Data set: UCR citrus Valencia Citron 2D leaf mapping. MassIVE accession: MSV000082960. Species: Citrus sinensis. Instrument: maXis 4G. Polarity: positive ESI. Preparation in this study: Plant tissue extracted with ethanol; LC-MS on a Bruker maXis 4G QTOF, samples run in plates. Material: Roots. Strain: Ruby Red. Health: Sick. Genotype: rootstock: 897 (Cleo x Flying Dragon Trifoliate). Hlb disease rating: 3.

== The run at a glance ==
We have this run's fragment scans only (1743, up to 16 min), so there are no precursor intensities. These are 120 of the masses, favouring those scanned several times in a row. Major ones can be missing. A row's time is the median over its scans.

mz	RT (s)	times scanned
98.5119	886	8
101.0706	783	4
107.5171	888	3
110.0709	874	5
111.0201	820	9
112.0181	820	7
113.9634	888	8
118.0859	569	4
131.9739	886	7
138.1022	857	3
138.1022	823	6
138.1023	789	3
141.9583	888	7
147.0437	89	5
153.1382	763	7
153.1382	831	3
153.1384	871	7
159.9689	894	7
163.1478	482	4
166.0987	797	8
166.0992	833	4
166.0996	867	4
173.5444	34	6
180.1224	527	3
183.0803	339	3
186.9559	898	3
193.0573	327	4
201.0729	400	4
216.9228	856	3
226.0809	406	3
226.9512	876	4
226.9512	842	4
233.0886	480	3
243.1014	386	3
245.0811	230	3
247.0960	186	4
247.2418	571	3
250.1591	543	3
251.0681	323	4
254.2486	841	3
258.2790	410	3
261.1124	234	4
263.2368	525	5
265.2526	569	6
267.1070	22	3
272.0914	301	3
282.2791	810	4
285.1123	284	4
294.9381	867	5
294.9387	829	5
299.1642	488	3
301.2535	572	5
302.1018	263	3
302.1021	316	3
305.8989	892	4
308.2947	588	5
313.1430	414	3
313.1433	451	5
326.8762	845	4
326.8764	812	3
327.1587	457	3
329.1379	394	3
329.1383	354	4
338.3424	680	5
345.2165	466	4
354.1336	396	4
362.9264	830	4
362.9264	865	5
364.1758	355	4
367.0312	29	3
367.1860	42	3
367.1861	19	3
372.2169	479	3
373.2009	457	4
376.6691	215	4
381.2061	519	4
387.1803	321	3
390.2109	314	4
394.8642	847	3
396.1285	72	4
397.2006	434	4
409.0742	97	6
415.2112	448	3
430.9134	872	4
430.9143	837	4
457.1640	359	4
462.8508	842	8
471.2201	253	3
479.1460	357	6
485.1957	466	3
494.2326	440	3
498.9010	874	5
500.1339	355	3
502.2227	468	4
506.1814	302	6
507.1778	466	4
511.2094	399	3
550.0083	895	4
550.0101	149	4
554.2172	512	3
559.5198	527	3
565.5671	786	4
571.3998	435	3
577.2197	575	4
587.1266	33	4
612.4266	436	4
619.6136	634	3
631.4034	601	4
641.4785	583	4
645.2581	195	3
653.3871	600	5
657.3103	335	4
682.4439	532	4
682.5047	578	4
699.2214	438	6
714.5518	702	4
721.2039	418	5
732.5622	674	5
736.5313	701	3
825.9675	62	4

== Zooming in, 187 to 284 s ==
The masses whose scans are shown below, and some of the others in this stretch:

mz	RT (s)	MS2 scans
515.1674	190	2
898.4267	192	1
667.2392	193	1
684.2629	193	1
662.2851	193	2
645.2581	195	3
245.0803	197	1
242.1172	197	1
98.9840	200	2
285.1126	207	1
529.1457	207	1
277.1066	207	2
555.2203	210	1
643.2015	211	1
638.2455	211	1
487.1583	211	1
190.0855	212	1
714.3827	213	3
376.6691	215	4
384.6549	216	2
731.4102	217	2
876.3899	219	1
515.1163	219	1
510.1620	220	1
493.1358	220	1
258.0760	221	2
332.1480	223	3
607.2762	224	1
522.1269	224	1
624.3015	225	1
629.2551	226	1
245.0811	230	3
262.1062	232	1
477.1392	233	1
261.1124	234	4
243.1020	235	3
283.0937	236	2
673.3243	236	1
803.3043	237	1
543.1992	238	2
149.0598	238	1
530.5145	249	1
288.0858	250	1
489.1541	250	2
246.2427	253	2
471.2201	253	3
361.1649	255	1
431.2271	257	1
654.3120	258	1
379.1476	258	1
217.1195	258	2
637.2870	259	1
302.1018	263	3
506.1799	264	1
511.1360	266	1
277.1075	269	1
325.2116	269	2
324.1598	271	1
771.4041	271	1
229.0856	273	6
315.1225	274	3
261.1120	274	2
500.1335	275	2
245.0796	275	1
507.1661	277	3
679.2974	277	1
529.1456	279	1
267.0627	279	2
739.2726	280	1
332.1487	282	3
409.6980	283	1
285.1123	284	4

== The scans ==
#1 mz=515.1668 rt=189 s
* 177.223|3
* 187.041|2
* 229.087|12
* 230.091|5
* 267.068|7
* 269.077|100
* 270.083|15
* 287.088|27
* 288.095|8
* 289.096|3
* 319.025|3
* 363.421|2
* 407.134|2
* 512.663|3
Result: The ion is C28H28NaO8+.
Assigned peaks: 287.088: C14H16NaO5+ | 269.077: C14H14NaO4+ | 229.087: C14H13O3+

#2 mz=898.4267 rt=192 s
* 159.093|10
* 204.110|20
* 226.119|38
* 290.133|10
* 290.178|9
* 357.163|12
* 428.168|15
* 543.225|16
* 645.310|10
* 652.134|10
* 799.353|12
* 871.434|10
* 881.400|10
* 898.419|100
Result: Mass differences fit NH3 to 881.400. No formula scored well. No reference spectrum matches.

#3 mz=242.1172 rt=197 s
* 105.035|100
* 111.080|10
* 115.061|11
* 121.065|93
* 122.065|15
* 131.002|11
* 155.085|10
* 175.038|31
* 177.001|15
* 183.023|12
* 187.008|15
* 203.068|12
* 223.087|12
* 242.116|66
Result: The ion is C15H16NO2+.
Assigned peaks: 242.116: C15H16NO2+ (precursor) | 155.085: C12H11+ loss of C3H5NO2 | 121.065: C8H9O+ | 111.080: C7H11O+ | 105.035: C7H5O+

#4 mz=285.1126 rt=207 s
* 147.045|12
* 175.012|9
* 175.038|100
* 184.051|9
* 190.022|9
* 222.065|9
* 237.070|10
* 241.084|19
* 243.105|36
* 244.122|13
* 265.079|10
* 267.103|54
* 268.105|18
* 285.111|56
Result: The ion is C17H17O4+.
Assigned peaks: 285.111: C17H17O4+ (precursor) | 267.103: C17H15O3+ loss of H2O | 241.084: C15H13O3+ loss of C2H4O | 175.038: C10H7O3+ | 147.045: C9H7O2+

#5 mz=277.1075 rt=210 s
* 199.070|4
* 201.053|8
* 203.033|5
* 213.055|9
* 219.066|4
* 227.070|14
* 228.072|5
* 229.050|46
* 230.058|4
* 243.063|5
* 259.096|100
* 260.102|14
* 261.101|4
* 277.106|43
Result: C15H17O5+; most likely C15H16O5 as [M+H]+. No structure assigned. Likely class: Coumarins and derivatives.
Assigned peaks: 277.106: C15H17O5+ (precursor) | 259.096: C15H15O4+ loss of H2O | 243.063: C14H11O4+ | 229.050: C13H9O4+ | 227.070: C14H11O3+ | 213.055: C13H9O3+ | 203.033: C11H7O4+ loss of C4H10O | 201.053: C12H9O3+ loss of C3H8O2

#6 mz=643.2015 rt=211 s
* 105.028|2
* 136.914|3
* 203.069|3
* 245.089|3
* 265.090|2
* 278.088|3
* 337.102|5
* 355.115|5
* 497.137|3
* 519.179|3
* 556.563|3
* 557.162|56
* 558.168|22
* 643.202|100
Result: Likely COc1cc(C2Oc3c(OC)cc(C=CC(=O)OCC4OC(OC(C)(C)C(=O)O)C(O)C(O)C4O)cc3C2CO)ccc1O or a close isomer (C30H36O14, [M+Na]+).
Assigned peaks: 643.202: C30H36NaO14+ (precursor) | 519.179: C24H32NaO11+ | 497.137: C24H26NaO10+

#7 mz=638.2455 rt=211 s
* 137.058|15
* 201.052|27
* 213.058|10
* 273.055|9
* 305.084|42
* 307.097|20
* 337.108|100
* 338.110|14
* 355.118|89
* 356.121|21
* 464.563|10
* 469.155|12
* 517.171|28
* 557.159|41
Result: Elutes with scan 6, and together they fit one molecule, C30H36O14, as [M+Na]+ there and [M+NH4]+ here. That would make the ion C30H40NO14+.
Assigned peaks: 517.171: C26H29O11+ | 469.155: C18H29O14+ | 355.118: C20H19O6+ | 337.108: C20H17O5+ | 307.097: C19H15O4+ | 213.058: C6H13O8+

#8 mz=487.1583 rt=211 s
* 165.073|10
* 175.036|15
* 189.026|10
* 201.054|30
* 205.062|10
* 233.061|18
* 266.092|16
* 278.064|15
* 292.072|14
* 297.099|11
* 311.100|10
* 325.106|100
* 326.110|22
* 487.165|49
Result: Ion formula probably C25H27O10+. This scan alone may not settle the call.
Assigned peaks: 487.165: C25H27O10+ (precursor) | 325.106: C19H17O5+ | 311.100: C11H19O10+ | 297.099: C14H17O7+ | 233.061: C16H9O2+ | 201.054: C12H9O3+

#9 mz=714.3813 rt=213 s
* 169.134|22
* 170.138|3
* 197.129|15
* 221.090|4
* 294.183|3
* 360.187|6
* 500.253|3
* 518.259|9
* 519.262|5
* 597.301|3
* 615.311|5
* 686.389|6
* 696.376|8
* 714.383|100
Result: C35H52N7O9+; most likely C35H51N7O9 as [M+H]+. No structure assigned.
Assigned peaks: 714.383: C35H52N7O9+ (precursor) | 696.376: C35H50N7O8+ loss of H2O | 686.389: C34H52N7O8+ loss of CO | 615.311: C30H43N6O8+ loss of C5H9NO | 500.253: C25H34N5O6+ | 360.187: C14H26N5O6+ | 197.129: C10H17N2O2+ | 169.134: C9H17N2O+
Chance of each structure for C35H51N7O9 [M+H]+: CC(C)C1NC(=O)C2CCCN2C(=O)C(C(C)C)NC(=O)C2CCCN2C(=O)C(C(C)O)NC(=O)CNC(=O)C(Cc2ccc(O)cc2)NC1=O (in silico) (0.21) | none of these (0.79)

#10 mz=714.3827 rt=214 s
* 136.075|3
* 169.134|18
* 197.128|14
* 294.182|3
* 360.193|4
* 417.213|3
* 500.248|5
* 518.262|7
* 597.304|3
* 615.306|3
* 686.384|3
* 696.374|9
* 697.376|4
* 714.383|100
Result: C35H52N7O9+; most likely C35H51N7O9 as [M+H]+. No structure assigned.
Assigned peaks: 714.383: C35H52N7O9+ (precursor) | 696.374: C35H50N7O8+ loss of H2O | 686.384: C34H52N7O8+ loss of CO | 615.306: C31H43N4O9+ loss of C4H9N3 | 197.128: C10H17N2O2+ | 169.134: C9H17N2O+ | 136.075: C8H10NO+
Chance of each structure for C35H51N7O9 [M+H]+: CC(C)C1NC(=O)C2CCCN2C(=O)C(C(C)C)NC(=O)C2CCCN2C(=O)C(C(C)O)NC(=O)CNC(=O)C(Cc2ccc(O)cc2)NC1=O (in silico) (0.21) | none of these (0.79)

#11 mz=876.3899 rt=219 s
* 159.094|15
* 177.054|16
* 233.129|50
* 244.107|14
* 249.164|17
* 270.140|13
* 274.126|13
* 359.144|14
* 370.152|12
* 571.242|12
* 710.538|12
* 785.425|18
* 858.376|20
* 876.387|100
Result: Mass differences fit H2O to 858.376. No formula scored well. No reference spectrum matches.

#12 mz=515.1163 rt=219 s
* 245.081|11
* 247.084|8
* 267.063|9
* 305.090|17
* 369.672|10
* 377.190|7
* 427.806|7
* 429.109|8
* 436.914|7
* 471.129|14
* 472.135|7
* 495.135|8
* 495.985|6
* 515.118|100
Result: Ion formula probably C23H24NaO12+.

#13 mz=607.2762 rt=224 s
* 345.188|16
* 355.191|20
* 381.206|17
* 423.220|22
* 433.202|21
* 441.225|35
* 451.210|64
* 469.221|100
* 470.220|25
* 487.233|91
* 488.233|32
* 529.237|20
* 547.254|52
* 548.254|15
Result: C31H43O12+; most likely C31H42O12 as [M+H]+. No structure assigned.
Assigned peaks: 547.254: C29H39O10+ loss of C2H4O2 | 487.233: C27H35O8+ | 469.221: C27H33O7+ | 441.225: C26H33O6+ | 381.206: C24H29O4+ | 355.191: C22H27O4+ | 345.188: C17H29O7+

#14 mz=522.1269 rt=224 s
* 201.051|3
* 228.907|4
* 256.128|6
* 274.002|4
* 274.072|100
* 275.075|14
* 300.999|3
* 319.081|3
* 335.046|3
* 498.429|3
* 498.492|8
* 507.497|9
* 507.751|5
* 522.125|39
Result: Formula candidates: C23H24NO13+, score 0.15. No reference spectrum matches.

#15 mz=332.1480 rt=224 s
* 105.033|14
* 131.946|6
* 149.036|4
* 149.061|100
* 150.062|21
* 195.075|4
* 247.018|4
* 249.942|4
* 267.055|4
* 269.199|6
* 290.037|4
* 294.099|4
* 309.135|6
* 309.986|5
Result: Ion formula probably C18H22NO5+. This scan alone may not settle the call.
Assigned peaks: 149.061: C9H9O2+ | 105.033: C7H5O+

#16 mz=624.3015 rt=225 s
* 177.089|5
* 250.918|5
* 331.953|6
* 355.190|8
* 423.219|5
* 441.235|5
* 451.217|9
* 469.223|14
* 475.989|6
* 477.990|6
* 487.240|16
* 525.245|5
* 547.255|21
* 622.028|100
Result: Comes out with scan 13, and together they fit one molecule, C31H42O12, as [M+H]+ there and [M+NH4]+ here. So this ion is probably C31H46NO12+.

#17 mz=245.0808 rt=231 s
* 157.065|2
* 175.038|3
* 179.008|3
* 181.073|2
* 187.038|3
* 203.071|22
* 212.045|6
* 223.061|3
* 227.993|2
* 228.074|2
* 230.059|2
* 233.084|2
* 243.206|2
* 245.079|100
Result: The ion is C14H13O4+.
Assigned peaks: 245.079: C14H13O4+ (precursor) | 203.071: C12H11O3+ loss of C2H2O | 187.038: C11H7O3+ loss of C3H6O | 175.038: C10H7O3+ loss of C4H6O | 157.065: C11H9O+ loss of C3H4O3
Chance of each structure: Khellactone, CC1(C)Oc2ccc3ccc(=O)oc3c2C(O)C1O as [M+H-H2O]+ (0.22) | Suberenone, COc1cc2oc(=O)ccc2cc1C=CC(C)=O as [M+H]+ (0.08) | 7-methoxy-8-[(E)-3-oxobut-1-enyl]chromen-2-one, COc1ccc2ccc(=O)oc2c1C=CC(C)=O as [M+H]+ (0.07) | none of these (0.63)

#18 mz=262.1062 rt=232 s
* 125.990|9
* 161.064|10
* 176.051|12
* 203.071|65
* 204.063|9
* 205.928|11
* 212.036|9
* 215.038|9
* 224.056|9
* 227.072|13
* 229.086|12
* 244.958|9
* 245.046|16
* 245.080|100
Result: Mass differences fit NH3 to 245.080. Formula candidates: C14H16NO4+, score 0.85. Under C14H16NO4+: fragment formulas: 245.080 C14H13O4+, 203.071 C12H11O3+. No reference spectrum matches.

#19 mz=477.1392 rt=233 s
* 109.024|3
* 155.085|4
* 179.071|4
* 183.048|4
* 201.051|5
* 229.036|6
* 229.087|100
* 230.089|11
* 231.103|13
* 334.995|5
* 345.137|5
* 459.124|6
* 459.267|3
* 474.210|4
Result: Ion formula probably C23H25O11+.
Assigned peaks: 459.124: C23H23O10+ loss of H2O | 231.103: C14H15O3+ | 229.087: C14H13O3+ | 229.036: C9H9O7+ | 183.048: C5H11O7+ | 179.071: C10H11O3+ | 155.085: C12H11+

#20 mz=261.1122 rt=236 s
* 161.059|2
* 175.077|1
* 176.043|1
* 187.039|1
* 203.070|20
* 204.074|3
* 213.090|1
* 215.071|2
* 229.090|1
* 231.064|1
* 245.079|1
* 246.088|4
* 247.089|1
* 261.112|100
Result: The ion is C15H17O4+.
Assigned peaks: 261.112: C15H17O4+ (precursor) | 245.079: C14H13O4+ loss of CH4 | 231.064: C13H11O4+ loss of C2H6 | 215.071: C13H11O3+ loss of C2H6O | 203.070: C12H11O3+ loss of C3H6O | 187.039: C11H7O3+ loss of C4H10O | 161.059: C10H9O2+

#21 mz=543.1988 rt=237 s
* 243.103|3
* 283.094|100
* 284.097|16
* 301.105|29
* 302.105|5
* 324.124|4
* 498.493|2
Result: The ion is C30H32NaO8+.

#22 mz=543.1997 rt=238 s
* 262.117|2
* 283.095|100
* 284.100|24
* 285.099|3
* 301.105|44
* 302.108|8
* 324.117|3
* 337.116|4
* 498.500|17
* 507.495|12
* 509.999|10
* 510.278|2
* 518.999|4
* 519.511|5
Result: The ion is C30H32NaO8+.

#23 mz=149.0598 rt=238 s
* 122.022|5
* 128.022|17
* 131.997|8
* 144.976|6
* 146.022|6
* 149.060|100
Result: Ion formula probably C9H9O2+.

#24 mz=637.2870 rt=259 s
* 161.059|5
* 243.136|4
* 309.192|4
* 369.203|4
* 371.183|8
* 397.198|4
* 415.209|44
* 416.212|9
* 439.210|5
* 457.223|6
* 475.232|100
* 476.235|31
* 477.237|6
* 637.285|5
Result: C32H45O13+; most likely C32H44O13 as [M+H]+. No structure assigned.
Assigned peaks: 637.285: C32H45O13+ (precursor) | 475.232: C26H35O8+ | 457.223: C26H33O7+ | 439.210: C26H31O6+ | 415.209: C24H31O6+ | 397.198: C24H29O5+ | 371.183: C22H27O5+ | 369.203: C23H29O4+ | 243.136: C16H19O2+ | 161.059: C10H9O2+

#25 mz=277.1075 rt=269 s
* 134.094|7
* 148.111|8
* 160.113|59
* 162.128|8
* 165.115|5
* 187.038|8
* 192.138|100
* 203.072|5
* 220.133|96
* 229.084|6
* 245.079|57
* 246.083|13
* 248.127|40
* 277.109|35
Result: Ion formula probably C15H17O5+. This scan alone may not settle the call. Much of the strong signal is not assigned to this ion.

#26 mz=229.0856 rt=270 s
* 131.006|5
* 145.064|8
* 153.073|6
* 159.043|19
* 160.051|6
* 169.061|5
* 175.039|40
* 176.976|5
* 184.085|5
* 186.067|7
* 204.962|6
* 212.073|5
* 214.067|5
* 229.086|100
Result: The ion is C14H13O3+. Likely class: Coumarins and derivatives.
Assigned peaks: 229.086: C14H13O3+ (precursor) | 175.039: C10H7O3+ loss of C4H6 | 159.043: C10H7O2+ loss of C4H6O | 145.064: C10H9O+ loss of C4H4O2
Chance of each structure: Marmesin, CC(C)(O)C1Cc2cc3ccc(=O)oc3cc2O1 as [M+H-H2O]+ (0.10) | 2-prop-1-en-2-yl-2,3-dihydrofuro[2,3-g]chromen-6-one, C=C(C)C1Cc2cc3oc(=O)ccc3cc2O1 as [M+H]+ (0.08) | CC1(C)CC(O)c2c(ccc3ccc(=O)oc23)O1 as [M+H-H2O]+ (0.03) | none of these (0.79)

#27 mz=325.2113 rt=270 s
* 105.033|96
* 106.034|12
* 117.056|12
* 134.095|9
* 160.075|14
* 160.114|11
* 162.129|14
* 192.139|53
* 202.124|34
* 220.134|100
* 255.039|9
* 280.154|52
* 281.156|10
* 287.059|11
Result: Ion formula probably C17H29N2O4+. This scan alone may not settle the call.
Assigned peaks: 280.154: C15H22NO4+ loss of C2H7N | 220.134: C13H18NO2+ | 192.139: C12H18NO+ | 160.075: C10H10NO+ | 117.056: C5H9O3+ | 105.033: C7H5O+
Chance of each structure for C17H25NO4 [M+NH4]+: COCC(=O)N(c1c(C)cccc1C)C(C)C(=O)OC(C)C (0.21) | none of these (0.79)

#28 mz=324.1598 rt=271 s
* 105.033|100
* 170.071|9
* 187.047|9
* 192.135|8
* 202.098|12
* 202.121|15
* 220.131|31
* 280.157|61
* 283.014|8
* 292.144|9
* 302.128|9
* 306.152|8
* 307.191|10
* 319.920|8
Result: C20H22NO3+; most likely C20H21NO3 as [M+H]+. No structure assigned.
Assigned peaks: 220.131: C13H18NO2+ | 202.121: C13H16NO+ | 105.033: C7H5O+

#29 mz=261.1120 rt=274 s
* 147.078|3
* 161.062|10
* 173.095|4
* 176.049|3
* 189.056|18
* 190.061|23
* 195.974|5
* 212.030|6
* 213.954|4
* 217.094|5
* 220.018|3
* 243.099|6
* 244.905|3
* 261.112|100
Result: C15H17O4+; most likely C15H16O4 as [M+H]+. No structure assigned. Likely class: Coumarins and derivatives.
Assigned peaks: 261.112: C15H17O4+ (precursor) | 243.099: C15H15O3+ loss of H2O | 189.056: C11H9O3+ loss of C4H8O | 173.095: C12H13O+ loss of C3H4O3
Chance of each structure for C15H16O4 [M+H]+: COc1cc2oc(=O)ccc2cc1CC(=O)C(C)C (0.18) | Auraptenol, C=C(C)C(O)Cc1c(OC)ccc2ccc(=O)oc12 (0.08) | 6-(2-hydroxy-3-methylbut-3-enyl)-7-methoxychromen-2-one, C=C(C)C(O)Cc1cc2ccc(=O)oc2cc1OC (0.06) | none of these (0.68)

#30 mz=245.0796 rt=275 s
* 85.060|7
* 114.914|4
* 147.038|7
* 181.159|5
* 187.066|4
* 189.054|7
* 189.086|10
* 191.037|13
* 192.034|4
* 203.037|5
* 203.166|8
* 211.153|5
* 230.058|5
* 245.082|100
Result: The ion is C14H13O4+. This scan alone may not settle the call.

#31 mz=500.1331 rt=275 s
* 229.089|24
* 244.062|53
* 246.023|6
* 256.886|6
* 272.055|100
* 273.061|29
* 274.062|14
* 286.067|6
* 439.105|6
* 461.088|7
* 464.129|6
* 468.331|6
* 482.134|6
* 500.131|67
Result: Ion formula probably C28H22NO8+.
Assigned peaks: 500.131: C28H22NO8+ (precursor) | 273.061: C11H13O8+ | 272.055: C14H10NO5+ | 246.023: C8H8NO8+

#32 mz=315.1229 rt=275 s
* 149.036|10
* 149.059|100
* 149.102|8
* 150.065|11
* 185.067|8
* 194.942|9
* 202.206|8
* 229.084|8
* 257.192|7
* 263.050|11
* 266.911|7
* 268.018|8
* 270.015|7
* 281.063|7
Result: C18H19O5+; most likely C18H18O5 as [M+H]+. No structure assigned. This scan alone may not settle the call.
Assigned peaks: 229.084: C14H13O3+ loss of C4H6O2 | 149.059: C9H9O2+
Chance of each structure for C18H18O5 [M+H]+: Diethylene glycol dibenzoate, O=C(OCCOCCOC(=O)c1ccccc1)c1ccccc1 (0.35) | none of these (0.65)

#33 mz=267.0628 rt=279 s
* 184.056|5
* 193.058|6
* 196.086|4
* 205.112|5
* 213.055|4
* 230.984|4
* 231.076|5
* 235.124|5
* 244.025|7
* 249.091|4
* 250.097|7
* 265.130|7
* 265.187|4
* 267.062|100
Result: The ion is C14H12NaO4+. Another ion of the same compound would help confirm this.

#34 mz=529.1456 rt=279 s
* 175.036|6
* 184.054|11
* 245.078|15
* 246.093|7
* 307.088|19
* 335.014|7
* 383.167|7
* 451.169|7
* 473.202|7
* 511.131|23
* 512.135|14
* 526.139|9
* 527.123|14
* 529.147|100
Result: Mass differences fit H2O to 511.131. No formula scored well. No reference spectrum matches.

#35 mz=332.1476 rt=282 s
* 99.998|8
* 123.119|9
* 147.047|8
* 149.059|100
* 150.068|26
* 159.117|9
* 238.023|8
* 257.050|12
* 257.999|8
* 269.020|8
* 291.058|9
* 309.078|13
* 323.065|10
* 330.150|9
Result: Likely Diethylene glycol dibenzoate, O=C(OCCOCCOC(=O)c1ccccc1)c1ccccc1 (C18H18O5, [M+NH4]+). This scan alone may not settle the call.
Assigned peaks: 159.117: C12H15+ | 149.059: C9H9O2+ (*CCOC(=O)c1ccccc1)
Chance of each structure for C18H18O5 [M+NH4]+: Diethylene glycol dibenzoate, O=C(OCCOCCOC(=O)c1ccccc1)c1ccccc1 (0.75) | none of these (0.25)

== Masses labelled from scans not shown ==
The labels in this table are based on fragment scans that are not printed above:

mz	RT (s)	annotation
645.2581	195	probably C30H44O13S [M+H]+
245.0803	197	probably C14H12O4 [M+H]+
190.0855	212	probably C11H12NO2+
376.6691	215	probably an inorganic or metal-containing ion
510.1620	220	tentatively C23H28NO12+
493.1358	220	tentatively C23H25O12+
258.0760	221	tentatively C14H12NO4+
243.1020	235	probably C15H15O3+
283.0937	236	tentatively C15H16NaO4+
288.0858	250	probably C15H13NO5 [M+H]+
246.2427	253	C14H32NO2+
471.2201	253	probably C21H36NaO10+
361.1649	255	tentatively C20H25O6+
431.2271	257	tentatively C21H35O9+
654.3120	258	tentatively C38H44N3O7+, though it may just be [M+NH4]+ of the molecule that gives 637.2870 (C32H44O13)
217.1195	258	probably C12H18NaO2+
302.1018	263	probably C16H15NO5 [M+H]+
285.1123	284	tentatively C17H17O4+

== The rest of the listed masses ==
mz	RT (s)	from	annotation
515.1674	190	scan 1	C28H28NaO8+
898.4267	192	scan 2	unlabelled
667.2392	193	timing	probably [M+Na]+ of the molecule that gives 645.2581 (C30H44O13S)
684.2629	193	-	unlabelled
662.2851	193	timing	probably [M+NH4]+ of the molecule that gives 645.2581 (C30H44O13S)
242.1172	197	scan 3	C15H16NO2+
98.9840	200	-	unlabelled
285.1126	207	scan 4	C17H17O4+
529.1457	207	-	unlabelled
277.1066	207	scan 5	probably C15H16O5 [M+H]+
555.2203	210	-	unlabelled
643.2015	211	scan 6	likely COc1cc(C2Oc3c(OC)cc(C=CC(=O)OCC4OC(OC(C)(C)C(=O)O)C(O)C(O)C4O)cc3C2CO)ccc1O or an isomer, C30H36O14 [M+Na]+
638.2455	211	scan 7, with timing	probably [M+NH4]+ of the molecule that gives 643.2015 (C30H36O14)
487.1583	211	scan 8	tentatively C25H27O10+
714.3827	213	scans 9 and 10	probably C35H51N7O9 [M+H]+
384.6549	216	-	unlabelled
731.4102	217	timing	probably [M+NH4]+ of the molecule that gives 714.3827 (C35H51N7O9)
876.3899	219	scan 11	unlabelled
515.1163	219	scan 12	tentatively C23H24NaO12+
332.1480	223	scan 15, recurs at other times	tentatively C18H22NO5+ (perhaps background, or a peak's tail)
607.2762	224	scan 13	probably C31H42O12 [M+H]+
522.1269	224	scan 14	unlabelled
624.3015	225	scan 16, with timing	probably [M+NH4]+ of the molecule that gives 607.2762 (C31H42O12)
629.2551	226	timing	probably [M+Na]+ of the molecule that gives 607.2762 (C31H42O12)
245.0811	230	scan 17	C14H13O4+
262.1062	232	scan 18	unlabelled
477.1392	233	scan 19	tentatively C23H25O11+
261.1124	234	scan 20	C15H17O4+
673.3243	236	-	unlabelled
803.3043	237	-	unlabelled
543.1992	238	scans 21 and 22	C30H32NaO8+
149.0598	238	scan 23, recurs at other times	tentatively C9H9O2+ (perhaps background, or a peak's tail)
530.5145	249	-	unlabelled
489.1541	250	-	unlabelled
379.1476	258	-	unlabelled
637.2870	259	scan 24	probably C32H44O13 [M+H]+
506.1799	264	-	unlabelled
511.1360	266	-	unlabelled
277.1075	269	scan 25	tentatively C15H17O5+ (the spectrum may be mixed)
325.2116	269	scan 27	tentatively C17H29N2O4+
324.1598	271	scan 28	probably C20H21NO3 [M+H]+
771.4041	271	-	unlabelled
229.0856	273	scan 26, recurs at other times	C14H13O3+ (perhaps background, or a peak's tail)
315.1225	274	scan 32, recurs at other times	probably C18H18O5 [M+H]+ (perhaps background, or a peak's tail)
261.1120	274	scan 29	probably C15H16O4 [M+H]+
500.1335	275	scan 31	tentatively C28H22NO8+
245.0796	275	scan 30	probably C14H13O4+
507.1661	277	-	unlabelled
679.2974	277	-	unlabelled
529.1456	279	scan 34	unlabelled
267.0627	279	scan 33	probably C14H12NaO4+
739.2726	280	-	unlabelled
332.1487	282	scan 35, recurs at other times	likely Diethylene glycol dibenzoate, C18H18O5 [M+NH4]+, usually a lab contaminant (perhaps background, or a peak's tail)
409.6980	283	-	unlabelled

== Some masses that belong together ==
- At 195 s, 3 masses probably come from one molecule, C30H44O13S: 645.2581 [M+H]+, 667.2392 [M+Na]+ and 662.2851 [M+NH4]+.
- At 211 s, 2 masses probably come from one molecule, likely COc1cc(C2Oc3c(OC)cc(C=CC(=O)OCC4OC(OC(C)(C)C(=O)O)C(O)C(O)C4O)cc3C2CO)ccc1O or an isomer (C30H36O14): 643.2015 [M+Na]+ and 638.2455 [M+NH4]+.
- At 213 s, 2 masses probably come from one molecule, C35H51N7O9: 714.3827 [M+H]+ and 731.4102 [M+NH4]+.
- At 224 s, 3 masses probably come from one molecule, C31H42O12: 607.2762 [M+H]+, 629.2551 [M+Na]+ and 624.3015 [M+NH4]+.